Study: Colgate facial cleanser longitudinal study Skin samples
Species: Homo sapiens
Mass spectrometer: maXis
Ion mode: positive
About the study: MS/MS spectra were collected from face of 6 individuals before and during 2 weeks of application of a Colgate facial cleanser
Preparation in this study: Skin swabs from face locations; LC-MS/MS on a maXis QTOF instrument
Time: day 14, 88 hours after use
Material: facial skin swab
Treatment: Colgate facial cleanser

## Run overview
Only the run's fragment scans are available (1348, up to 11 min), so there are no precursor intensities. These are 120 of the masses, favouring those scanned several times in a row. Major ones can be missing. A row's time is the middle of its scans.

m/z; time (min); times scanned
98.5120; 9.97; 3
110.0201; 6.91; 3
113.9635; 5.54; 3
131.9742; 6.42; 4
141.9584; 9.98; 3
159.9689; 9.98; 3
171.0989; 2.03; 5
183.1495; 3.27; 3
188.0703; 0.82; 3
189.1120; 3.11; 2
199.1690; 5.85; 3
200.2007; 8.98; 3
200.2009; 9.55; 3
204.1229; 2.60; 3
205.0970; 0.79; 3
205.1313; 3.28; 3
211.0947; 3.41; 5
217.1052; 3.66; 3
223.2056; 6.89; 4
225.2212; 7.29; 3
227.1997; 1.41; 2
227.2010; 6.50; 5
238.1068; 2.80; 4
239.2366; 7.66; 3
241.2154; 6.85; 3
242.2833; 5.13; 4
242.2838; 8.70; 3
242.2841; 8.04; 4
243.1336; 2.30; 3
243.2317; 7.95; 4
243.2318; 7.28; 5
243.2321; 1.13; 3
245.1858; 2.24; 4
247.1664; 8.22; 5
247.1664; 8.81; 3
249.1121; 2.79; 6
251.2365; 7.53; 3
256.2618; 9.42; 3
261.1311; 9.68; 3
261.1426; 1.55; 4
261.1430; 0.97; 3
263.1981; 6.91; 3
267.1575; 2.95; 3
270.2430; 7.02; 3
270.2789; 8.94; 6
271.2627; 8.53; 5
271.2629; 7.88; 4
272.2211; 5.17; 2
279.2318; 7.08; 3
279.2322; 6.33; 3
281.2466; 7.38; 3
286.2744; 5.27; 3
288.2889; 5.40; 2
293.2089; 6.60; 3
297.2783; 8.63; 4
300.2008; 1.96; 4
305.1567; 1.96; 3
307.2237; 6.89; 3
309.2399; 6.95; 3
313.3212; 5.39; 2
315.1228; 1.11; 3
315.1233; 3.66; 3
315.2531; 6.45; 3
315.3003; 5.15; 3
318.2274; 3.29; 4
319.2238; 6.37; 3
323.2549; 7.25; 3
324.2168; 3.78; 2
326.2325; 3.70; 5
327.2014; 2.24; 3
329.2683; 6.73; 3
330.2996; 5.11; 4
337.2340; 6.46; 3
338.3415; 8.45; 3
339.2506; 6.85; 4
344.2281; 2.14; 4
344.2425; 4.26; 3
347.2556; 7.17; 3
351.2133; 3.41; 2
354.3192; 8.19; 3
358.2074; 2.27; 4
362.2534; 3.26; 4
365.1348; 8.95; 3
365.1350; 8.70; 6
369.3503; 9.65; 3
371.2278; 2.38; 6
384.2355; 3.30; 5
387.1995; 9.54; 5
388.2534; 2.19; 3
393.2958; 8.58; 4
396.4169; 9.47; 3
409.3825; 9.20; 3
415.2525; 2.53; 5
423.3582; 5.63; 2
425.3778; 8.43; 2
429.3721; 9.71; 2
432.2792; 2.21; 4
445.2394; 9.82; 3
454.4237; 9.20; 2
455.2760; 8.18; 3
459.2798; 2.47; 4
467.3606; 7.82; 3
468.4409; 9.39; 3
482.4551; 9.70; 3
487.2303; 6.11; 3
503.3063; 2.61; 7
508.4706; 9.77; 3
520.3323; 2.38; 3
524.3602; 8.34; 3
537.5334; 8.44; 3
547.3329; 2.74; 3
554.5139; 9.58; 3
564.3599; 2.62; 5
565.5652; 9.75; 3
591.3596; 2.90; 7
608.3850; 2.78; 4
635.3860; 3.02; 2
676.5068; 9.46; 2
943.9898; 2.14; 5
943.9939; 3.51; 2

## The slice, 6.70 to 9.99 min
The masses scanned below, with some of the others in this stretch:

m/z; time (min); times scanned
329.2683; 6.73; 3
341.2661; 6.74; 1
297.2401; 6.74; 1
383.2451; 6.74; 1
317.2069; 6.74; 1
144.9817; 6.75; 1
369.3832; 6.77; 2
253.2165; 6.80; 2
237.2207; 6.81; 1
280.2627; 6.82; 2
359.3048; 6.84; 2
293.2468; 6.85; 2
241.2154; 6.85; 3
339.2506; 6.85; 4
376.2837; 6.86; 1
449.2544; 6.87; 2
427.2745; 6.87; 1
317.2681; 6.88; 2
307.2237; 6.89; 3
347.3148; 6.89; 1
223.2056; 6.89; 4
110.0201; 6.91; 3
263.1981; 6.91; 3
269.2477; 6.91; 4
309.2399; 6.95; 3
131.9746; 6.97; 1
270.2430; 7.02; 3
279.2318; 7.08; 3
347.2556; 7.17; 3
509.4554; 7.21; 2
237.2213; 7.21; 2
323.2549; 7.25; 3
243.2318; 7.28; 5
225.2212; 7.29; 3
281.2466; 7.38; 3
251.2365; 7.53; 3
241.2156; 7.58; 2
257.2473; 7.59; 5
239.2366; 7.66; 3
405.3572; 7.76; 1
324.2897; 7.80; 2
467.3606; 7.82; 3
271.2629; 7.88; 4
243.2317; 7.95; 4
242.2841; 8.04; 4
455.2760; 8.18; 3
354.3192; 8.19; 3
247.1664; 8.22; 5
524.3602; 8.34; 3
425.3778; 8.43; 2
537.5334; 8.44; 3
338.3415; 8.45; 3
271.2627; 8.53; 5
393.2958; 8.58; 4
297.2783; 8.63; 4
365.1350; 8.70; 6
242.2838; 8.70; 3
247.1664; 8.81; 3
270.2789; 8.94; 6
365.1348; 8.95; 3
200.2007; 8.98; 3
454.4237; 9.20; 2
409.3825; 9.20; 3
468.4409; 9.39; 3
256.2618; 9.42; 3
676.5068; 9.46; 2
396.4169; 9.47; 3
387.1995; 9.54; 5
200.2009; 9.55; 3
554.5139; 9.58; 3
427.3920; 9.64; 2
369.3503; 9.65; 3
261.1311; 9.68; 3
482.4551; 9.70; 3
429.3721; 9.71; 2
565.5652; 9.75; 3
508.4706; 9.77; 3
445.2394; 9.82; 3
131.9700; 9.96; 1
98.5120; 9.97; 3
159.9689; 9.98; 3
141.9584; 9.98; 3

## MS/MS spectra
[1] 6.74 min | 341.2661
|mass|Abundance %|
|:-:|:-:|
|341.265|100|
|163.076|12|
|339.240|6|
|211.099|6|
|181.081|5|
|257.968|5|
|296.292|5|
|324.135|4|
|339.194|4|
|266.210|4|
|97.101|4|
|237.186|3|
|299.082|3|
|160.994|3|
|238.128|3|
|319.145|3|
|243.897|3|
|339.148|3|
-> Tentative composition C20H37O4+. This scan alone may not settle the call.

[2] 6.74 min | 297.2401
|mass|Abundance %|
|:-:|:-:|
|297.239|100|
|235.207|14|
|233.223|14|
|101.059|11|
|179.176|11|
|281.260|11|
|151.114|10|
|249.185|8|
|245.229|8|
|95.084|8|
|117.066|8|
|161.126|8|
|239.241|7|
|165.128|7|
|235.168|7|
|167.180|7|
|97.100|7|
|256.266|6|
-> Neutral losses: CH2O2 + H2O to 233.223. By mass alone: 97.100 C7H13+.

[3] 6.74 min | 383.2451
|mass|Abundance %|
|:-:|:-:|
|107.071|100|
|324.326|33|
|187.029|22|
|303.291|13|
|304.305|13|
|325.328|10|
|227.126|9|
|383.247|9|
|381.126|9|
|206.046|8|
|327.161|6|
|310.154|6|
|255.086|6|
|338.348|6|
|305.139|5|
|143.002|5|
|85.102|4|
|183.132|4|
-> [M+H]+ of C18H38O6S; probably 2-(2-tetradecoxyethoxy)ethyl hydrogen sulfate, CCCCCCCCCCCCCCOCCOCCOS(=O)(=O)O or a near isomer. Confidence 0.70. Class: Organic sulfuric acids and derivatives. This scan alone may not settle the call.
Peaks:
  85.102 = C6H13+
  107.071 = C4H11O3+
  143.002 = C2H7O5S+
  303.291 = C18H39O3+
  383.247 = C18H39O6S+ precursor

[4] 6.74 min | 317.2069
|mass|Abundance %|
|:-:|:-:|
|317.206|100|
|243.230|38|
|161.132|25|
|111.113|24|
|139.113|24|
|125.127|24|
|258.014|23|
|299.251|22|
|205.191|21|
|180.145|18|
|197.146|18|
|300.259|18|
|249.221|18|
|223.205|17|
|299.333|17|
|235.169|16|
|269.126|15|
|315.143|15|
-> Ion formula C18H30NaO3+; adduct and structure open. This ion alone may not settle the call. Some main peaks are unassigned, so the spectrum may be mixed.

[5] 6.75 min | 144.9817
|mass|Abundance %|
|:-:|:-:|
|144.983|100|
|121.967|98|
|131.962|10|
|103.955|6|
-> Reads as inorganic or metal-containing ion. Confidence 0.80.

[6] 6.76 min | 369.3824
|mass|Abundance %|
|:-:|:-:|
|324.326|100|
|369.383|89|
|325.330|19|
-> [M+H]+ of C23H48N2O; a weak lead is Stearamidopropyl dimethylamine, CCCCCCCCCCCCCCCCCC(=O)NCCCN(C)C or something close to it. This scan alone may not settle the call. Confidence 0.60.
Peaks:
  324.326 = C21H42NO+
  369.383 = C23H49N2O+ precursor

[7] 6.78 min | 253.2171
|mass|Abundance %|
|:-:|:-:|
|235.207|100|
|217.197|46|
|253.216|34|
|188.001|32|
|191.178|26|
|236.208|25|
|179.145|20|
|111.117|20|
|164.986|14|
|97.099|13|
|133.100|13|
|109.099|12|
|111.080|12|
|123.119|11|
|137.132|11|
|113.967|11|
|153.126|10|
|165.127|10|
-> Tentative composition C16H29O2+.

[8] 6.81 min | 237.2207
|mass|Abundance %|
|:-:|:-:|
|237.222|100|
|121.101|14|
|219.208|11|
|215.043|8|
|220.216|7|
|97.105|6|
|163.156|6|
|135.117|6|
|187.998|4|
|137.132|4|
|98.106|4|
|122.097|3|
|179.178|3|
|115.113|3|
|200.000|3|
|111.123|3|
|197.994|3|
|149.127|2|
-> C16H29O+; most likely C16H28O as [M+H]+. No structure assigned.

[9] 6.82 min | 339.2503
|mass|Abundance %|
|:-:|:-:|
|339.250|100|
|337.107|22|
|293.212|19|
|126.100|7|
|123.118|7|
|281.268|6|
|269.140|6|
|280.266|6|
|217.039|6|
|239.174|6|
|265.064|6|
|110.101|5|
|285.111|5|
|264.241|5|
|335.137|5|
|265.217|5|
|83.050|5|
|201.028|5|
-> Ion formula C20H35O4+; adduct and structure open. This scan alone may not settle the call.

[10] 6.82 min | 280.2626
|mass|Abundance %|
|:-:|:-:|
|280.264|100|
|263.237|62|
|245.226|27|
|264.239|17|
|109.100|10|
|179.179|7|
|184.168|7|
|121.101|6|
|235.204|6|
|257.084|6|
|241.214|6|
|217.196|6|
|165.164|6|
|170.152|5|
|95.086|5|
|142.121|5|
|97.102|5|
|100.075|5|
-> Ion formula C18H34NO+; adduct and structure open. Confidence 1.00.
Peaks:
  95.086 = C7H11+
  97.102 = C7H13+
  100.075 = C5H10NO+
  109.100 = C8H13+
  121.101 = C9H13+
  142.121 = C8H16NO+
  165.164 = C12H21+
  170.152 = C10H20NO+
  179.179 = C13H23+
  184.168 = C11H22NO+
  217.196 = C16H25+
  235.204 = C16H27O+
  245.226 = C18H29+
  263.237 = C18H31O+
  280.264 = C18H34NO+ precursor

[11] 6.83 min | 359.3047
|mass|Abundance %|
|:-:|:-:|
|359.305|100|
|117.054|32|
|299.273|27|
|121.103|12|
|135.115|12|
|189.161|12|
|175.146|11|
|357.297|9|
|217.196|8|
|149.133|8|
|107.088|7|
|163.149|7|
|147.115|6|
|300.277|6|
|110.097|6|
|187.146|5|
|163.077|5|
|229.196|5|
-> Tentative composition C23H39N2O+. This scan alone may not settle the call.

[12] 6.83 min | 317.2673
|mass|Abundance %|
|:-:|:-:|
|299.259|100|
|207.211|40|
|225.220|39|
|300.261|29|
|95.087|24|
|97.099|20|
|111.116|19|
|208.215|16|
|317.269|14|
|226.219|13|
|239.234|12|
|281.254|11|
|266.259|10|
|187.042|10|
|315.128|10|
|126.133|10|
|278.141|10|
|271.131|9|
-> A weak lead: MG 15:0, C18H36O4, [M+H]+. Confidence 0.65.
Peaks:
  111.116 = C8H15+
  207.211 = C15H27+
  225.220 = C15H29O+
  299.259 = C18H35O3+
  317.269 = C18H37O4+ precursor

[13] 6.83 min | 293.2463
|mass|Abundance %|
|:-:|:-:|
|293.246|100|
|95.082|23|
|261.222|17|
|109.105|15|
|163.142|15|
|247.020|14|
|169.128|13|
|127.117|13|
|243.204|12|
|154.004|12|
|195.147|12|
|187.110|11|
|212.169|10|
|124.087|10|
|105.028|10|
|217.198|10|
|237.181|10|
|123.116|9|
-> Ion formula C19H33O2+; adduct and structure open. This scan alone may not settle the call.

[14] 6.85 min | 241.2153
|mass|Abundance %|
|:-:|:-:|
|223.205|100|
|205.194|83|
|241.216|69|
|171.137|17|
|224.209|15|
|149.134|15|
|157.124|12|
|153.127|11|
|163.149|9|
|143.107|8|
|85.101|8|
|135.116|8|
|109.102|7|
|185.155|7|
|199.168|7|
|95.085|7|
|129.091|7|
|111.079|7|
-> C15H29O2+; most likely C15H28O2 as [M+H]+. No structure assigned. Confidence 0.94.
Peaks:
  85.101 = C6H13+
  95.085 = C7H11+
  111.079 = C7H11O+
  129.091 = C7H13O2+
  143.107 = C8H15O2+
  153.127 = C10H17O+
  163.149 = C12H19+
  171.137 = C10H19O2+
  185.155 = C11H21O2+
  199.168 = C12H23O2+
  205.194 = C15H25+
  223.205 = C15H27O+
  241.216 = C15H29O2+ precursor

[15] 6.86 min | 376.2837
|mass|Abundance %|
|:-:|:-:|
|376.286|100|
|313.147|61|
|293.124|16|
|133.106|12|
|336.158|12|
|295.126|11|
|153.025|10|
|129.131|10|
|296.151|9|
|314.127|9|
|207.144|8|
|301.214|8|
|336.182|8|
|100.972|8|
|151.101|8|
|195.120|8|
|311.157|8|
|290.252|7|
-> Tentative composition C23H38NO3+. This scan alone may not settle the call.

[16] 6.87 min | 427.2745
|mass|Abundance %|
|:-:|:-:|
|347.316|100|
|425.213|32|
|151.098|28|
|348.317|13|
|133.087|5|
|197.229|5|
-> [M+H]+ of C20H42O7S; a weak lead is 2-[2-(2-tetradecoxyethoxy)ethoxy]ethyl hydrogen sulfate, CCCCCCCCCCCCCCOCCOCCOCCOS(=O)(=O)O or something close to it. This scan alone may not settle the call. Confidence 0.62.
Peaks:
  347.316 = C20H43O4+

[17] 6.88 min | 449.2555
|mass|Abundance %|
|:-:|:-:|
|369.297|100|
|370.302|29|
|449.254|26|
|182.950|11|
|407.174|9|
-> Appears at about the same time as scan 16, and the two masses fit one molecule, C20H42O7S, as [M+H]+ there and [M+Na]+ here. So this ion is probably C20H42NaO7S+.
Peaks:
  369.297 = C20H42NaO4+
  449.254 = C20H42NaO7S+ precursor
Ranked candidates for C20H42O7S [M+Na]+:
  2-[2-(2-tetradecoxyethoxy)ethoxy]ethyl hydrogen sulfate, CCCCCCCCCCCCCCOCCOCCOCCOS(=O)(=O)O 0.24
  not listed 0.76

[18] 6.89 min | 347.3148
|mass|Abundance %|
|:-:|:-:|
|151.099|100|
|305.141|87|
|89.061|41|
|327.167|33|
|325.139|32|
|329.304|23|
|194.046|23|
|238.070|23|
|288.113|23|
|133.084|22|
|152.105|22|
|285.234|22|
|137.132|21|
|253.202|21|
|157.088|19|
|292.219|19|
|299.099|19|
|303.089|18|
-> Tentative composition C20H43O4+. This scan alone may not settle the call. Some main peaks are unassigned, so the spectrum may be mixed.

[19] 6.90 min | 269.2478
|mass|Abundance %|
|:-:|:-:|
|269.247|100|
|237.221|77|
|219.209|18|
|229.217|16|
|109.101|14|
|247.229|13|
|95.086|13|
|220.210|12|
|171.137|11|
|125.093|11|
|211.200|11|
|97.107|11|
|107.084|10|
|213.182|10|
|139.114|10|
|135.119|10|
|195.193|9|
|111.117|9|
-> C17H33O2+; most likely C17H32O2 as [M+H]+. No structure assigned. Confidence 0.75.
Peaks:
  95.086 = C7H11+
  109.101 = C8H13+
  111.117 = C8H15+
  171.137 = C10H19O2+
  219.209 = C16H27+
  229.217 = C14H29O2+
  237.221 = C16H29O+
  269.247 = C17H33O2+ precursor

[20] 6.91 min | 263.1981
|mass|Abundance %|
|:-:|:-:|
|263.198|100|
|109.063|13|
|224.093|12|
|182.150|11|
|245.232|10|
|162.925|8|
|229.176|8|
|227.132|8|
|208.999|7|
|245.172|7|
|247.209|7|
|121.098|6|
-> Elutes with scan 14, and the two masses fit one molecule, C15H28O2, as [M+H]+ there and [M+Na]+ here. That would make the ion C15H28NaO2+.

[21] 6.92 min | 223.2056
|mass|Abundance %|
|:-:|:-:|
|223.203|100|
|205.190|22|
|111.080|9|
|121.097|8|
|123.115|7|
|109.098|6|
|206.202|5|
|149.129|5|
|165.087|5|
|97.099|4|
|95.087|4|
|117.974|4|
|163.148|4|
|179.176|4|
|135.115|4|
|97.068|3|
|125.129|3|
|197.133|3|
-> Comes out with scan 14, and together they fit one molecule, C15H28O2, as [M+H]+ there and [M+H-H2O]+ here. That would make the ion C15H27O+.

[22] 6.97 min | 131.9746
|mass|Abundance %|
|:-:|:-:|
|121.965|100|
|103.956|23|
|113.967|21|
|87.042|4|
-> Reads as inorganic or metal-containing ion. Confidence 0.80.

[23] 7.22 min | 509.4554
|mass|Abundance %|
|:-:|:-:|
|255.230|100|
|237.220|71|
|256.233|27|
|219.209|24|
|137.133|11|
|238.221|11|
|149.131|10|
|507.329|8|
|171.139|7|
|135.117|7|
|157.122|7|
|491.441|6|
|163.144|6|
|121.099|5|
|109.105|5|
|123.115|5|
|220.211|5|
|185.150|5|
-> Ion formula C32H61O4+; adduct and structure open. Confidence 1.00.
Peaks:
  135.117 = C10H15+
  137.133 = C10H17+
  149.131 = C11H17+
  157.122 = C9H17O2+
  171.139 = C10H19O2+
  219.209 = C16H27+
  237.220 = C16H29O+
  255.230 = C16H31O2+
  491.441 = C32H59O3+

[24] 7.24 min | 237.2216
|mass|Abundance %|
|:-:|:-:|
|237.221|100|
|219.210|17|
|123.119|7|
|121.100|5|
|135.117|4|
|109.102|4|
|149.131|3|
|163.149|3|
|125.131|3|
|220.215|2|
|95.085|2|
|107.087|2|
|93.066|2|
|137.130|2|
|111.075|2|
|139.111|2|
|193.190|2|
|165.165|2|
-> Ion formula C16H29O+; adduct and structure open. May be an in-source fragment. Confidence 1.00.
Peaks:
  95.085 = C7H11+
  109.102 = C8H13+
  121.100 = C9H13+
  135.117 = C10H15+
  139.111 = C9H15O+
  149.131 = C11H17+
  163.149 = C12H19+
  219.210 = C16H27+
  237.221 = C16H29O+ precursor

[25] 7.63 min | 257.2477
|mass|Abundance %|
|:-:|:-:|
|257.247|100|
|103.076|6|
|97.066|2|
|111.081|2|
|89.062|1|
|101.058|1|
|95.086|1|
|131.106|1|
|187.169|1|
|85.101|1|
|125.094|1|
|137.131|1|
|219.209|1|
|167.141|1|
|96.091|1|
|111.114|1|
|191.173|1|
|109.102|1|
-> C16H33O2+; most likely C16H32O2 as [M+H]+. No structure assigned. Confidence 0.91. Class: Fatty Acyls.
Peaks:
  85.101 = C6H13+
  95.086 = C7H11+
  97.066 = C6H9O+
  103.076 = C5H11O2+
  111.081 = C7H11O+
  131.106 = C7H15O2+
  137.131 = C10H17+
  187.169 = C11H23O2+
  257.247 = C16H33O2+ precursor
Ranked candidates for C16H32O2 [M+H]+:
  Methyl pentadecanoate, CCCCCCCCCCCCCCC(=O)OC 0.24
  Palmitic acid, CCCCCCCCCCCCCCCC(=O)O 0.04
  9,13-dimethyltetradecanoic acid, CC(C)CCCC(C)CCCCCCCC(=O)O 0.03
  not listed 0.69

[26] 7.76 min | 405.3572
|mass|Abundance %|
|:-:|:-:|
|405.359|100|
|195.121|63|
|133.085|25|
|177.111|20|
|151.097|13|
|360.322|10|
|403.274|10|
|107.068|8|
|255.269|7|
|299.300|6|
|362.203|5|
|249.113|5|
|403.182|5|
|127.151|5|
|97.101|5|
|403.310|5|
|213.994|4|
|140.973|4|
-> C23H49O5+; most likely C23H48O5 as [M+H]+. No structure assigned. Confidence 0.92.
Peaks:
  97.101 = C7H13+
  151.097 = C6H15O4+
  195.121 = C8H19O5+
  255.269 = C17H35O+
  405.359 = C23H49O5+ precursor
Ranked candidates for C23H48O5 [M+H]+:
  2-[2-[2-(2-pentadecoxyethoxy)ethoxy]ethoxy]ethanol, CCCCCCCCCCCCCCCOCCOCCOCCOCCO 0.29
  1-[2-[2-[2-(2-heptoxyethoxy)ethoxy]ethoxy]ethoxy]octane, CCCCCCCCOCCOCCOCCOCCOCCCCCCC 0.06
  1-[2-[2-[2-(2-pentoxyethoxy)ethoxy]ethoxy]ethoxy]decane, CCCCCCCCCCOCCOCCOCCOCCOCCCCC 0.06
  2-[2-[2-(4-tridecoxybutoxy)ethoxy]ethoxy]ethanol, CCCCCCCCCCCCCOCCCCOCCOCCOCCO 0.03
  2-[2-[2-(2-pentadecan-8-yloxyethoxy)ethoxy]ethoxy]ethanol, CCCCCCCC(CCCCCCC)OCCOCCOCCOCCO 0.03
  not listed 0.53

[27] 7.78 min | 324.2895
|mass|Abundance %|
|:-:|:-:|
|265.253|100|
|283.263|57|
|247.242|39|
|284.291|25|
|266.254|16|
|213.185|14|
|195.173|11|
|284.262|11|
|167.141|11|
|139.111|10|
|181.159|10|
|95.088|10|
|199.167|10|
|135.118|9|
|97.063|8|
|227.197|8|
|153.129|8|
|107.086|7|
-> Ion formula C20H38NO2+; adduct and structure open. Confidence 0.98.
Peaks:
  107.086 = C8H11+
  135.118 = C10H15+
  139.111 = C9H15O+
  181.159 = C12H21O+
  195.173 = C13H23O+
  213.185 = C13H25O2+
  247.242 = C18H31+
  265.253 = C18H33O+
  283.263 = C18H35O2+

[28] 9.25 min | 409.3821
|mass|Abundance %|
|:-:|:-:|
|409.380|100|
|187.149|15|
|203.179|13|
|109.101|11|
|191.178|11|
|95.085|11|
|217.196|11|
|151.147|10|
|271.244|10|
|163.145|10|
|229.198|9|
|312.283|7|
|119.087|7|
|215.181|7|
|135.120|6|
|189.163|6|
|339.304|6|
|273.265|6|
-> Ion formula C30H49+; adduct and structure open. Confidence 0.98.
Peaks:
  95.085 = C7H11+
  109.101 = C8H13+
  151.147 = C11H19+
  187.149 = C14H19+
  189.163 = C14H21+
  191.178 = C14H23+
  203.179 = C15H23+
  215.181 = C16H23+
  217.196 = C16H25+
  339.304 = C25H39+
  409.380 = C30H49+ precursor

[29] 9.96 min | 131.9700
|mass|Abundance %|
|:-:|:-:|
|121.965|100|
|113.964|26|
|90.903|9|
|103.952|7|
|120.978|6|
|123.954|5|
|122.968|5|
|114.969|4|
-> Reads as inorganic or metal-containing ion. Confidence 0.80.

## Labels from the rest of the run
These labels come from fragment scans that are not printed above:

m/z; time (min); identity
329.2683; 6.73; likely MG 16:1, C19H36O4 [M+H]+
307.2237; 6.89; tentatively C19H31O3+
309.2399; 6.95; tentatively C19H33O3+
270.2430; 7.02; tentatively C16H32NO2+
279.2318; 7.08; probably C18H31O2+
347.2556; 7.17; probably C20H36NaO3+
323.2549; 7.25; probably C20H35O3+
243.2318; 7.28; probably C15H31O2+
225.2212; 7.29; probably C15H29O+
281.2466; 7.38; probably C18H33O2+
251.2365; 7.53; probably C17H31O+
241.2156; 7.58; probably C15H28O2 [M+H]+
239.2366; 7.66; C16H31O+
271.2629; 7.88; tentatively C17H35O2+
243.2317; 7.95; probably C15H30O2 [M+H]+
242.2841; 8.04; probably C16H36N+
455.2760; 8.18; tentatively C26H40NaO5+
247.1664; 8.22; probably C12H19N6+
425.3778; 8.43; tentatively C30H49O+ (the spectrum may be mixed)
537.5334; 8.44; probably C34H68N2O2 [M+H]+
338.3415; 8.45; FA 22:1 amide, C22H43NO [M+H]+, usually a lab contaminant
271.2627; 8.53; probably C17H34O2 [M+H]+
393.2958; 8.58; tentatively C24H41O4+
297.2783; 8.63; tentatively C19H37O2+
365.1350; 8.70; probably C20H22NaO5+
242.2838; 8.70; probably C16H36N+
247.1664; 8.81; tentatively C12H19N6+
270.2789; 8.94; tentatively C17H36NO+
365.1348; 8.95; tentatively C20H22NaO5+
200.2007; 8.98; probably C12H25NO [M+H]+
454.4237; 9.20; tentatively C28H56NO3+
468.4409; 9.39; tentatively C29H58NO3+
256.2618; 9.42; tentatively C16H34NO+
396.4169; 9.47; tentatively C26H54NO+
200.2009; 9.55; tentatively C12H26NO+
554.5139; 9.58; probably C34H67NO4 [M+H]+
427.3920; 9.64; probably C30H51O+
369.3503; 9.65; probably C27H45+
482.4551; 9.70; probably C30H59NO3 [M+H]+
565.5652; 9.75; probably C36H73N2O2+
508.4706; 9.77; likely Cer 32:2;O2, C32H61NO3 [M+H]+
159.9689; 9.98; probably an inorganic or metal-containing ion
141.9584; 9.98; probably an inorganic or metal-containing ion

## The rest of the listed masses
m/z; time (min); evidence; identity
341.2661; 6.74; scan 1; tentatively C20H37O4+
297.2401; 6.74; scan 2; unknown
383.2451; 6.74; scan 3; likely 2-(2-tetradecoxyethoxy)ethyl hydrogen sulfate or an isomer, C18H38O6S [M+H]+, usually a lab contaminant
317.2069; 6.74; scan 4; probably C18H30NaO3+ (the spectrum may be mixed)
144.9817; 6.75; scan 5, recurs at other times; probably an inorganic or metal-containing ion (perhaps background, or a peak's tail)
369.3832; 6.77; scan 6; tentatively Stearamidopropyl dimethylamine or an isomer, C23H48N2O [M+H]+, usually a lab contaminant
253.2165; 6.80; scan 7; tentatively C16H29O2+
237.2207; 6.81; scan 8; probably C16H28O [M+H]+
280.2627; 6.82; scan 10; C18H34NO+
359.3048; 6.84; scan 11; tentatively C23H39N2O+
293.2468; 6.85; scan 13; probably C19H33O2+
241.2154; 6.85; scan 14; probably C15H28O2 [M+H]+
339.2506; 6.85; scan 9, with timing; probably C20H35O4+, though it may just be [M+Na]+ of the molecule that gives 317.2681 (tentatively MG 15:0)
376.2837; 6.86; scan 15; tentatively C23H38NO3+
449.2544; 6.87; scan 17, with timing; probably [M+Na]+ of the molecule that gives 427.2745 (C20H42O7S), usually a lab contaminant
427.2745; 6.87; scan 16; tentatively 2-[2-(2-tetradecoxyethoxy)ethoxy]ethyl hydrogen sulfate or an isomer, C20H42O7S [M+H]+, usually a lab contaminant
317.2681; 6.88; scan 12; tentatively MG 15:0, C18H36O4 [M+H]+
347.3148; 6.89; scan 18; tentatively C20H43O4+ (the spectrum may be mixed)
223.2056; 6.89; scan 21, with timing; probably [M+H-H2O]+ of the molecule that gives 241.2154 (C15H28O2)
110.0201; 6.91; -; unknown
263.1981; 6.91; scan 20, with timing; probably [M+Na]+ of the molecule that gives 241.2154 (C15H28O2)
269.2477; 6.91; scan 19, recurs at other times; probably C17H32O2 [M+H]+ (perhaps background, or a peak's tail)
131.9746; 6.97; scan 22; probably an inorganic or metal-containing ion
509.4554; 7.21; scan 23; C32H61O4+
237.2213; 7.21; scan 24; C16H29O+
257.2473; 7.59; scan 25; probably C16H32O2 [M+H]+
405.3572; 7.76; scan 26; probably C23H48O5 [M+H]+, in a PEG-type series, so probably a contaminant
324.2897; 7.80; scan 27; C20H38NO2+
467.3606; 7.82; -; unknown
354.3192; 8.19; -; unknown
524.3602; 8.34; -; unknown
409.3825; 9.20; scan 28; C30H49+
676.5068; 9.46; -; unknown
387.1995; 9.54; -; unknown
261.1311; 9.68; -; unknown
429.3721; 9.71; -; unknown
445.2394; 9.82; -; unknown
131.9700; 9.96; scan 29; probably an inorganic or metal-containing ion
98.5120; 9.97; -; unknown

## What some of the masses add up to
- At 6.85 min, 3 masses probably come from one molecule, C15H28O2: 241.2154 [M+H]+, 263.1981 [M+Na]+ and 223.2056 [M+H-H2O]+.
- At 6.87 min, 2 masses probably come from one molecule, tentatively 2-[2-(2-tetradecoxyethoxy)ethoxy]ethyl hydrogen sulfate or an isomer (C20H42O7S), usually a lab contaminant: 427.2745 [M+H]+ and 449.2544 [M+Na]+.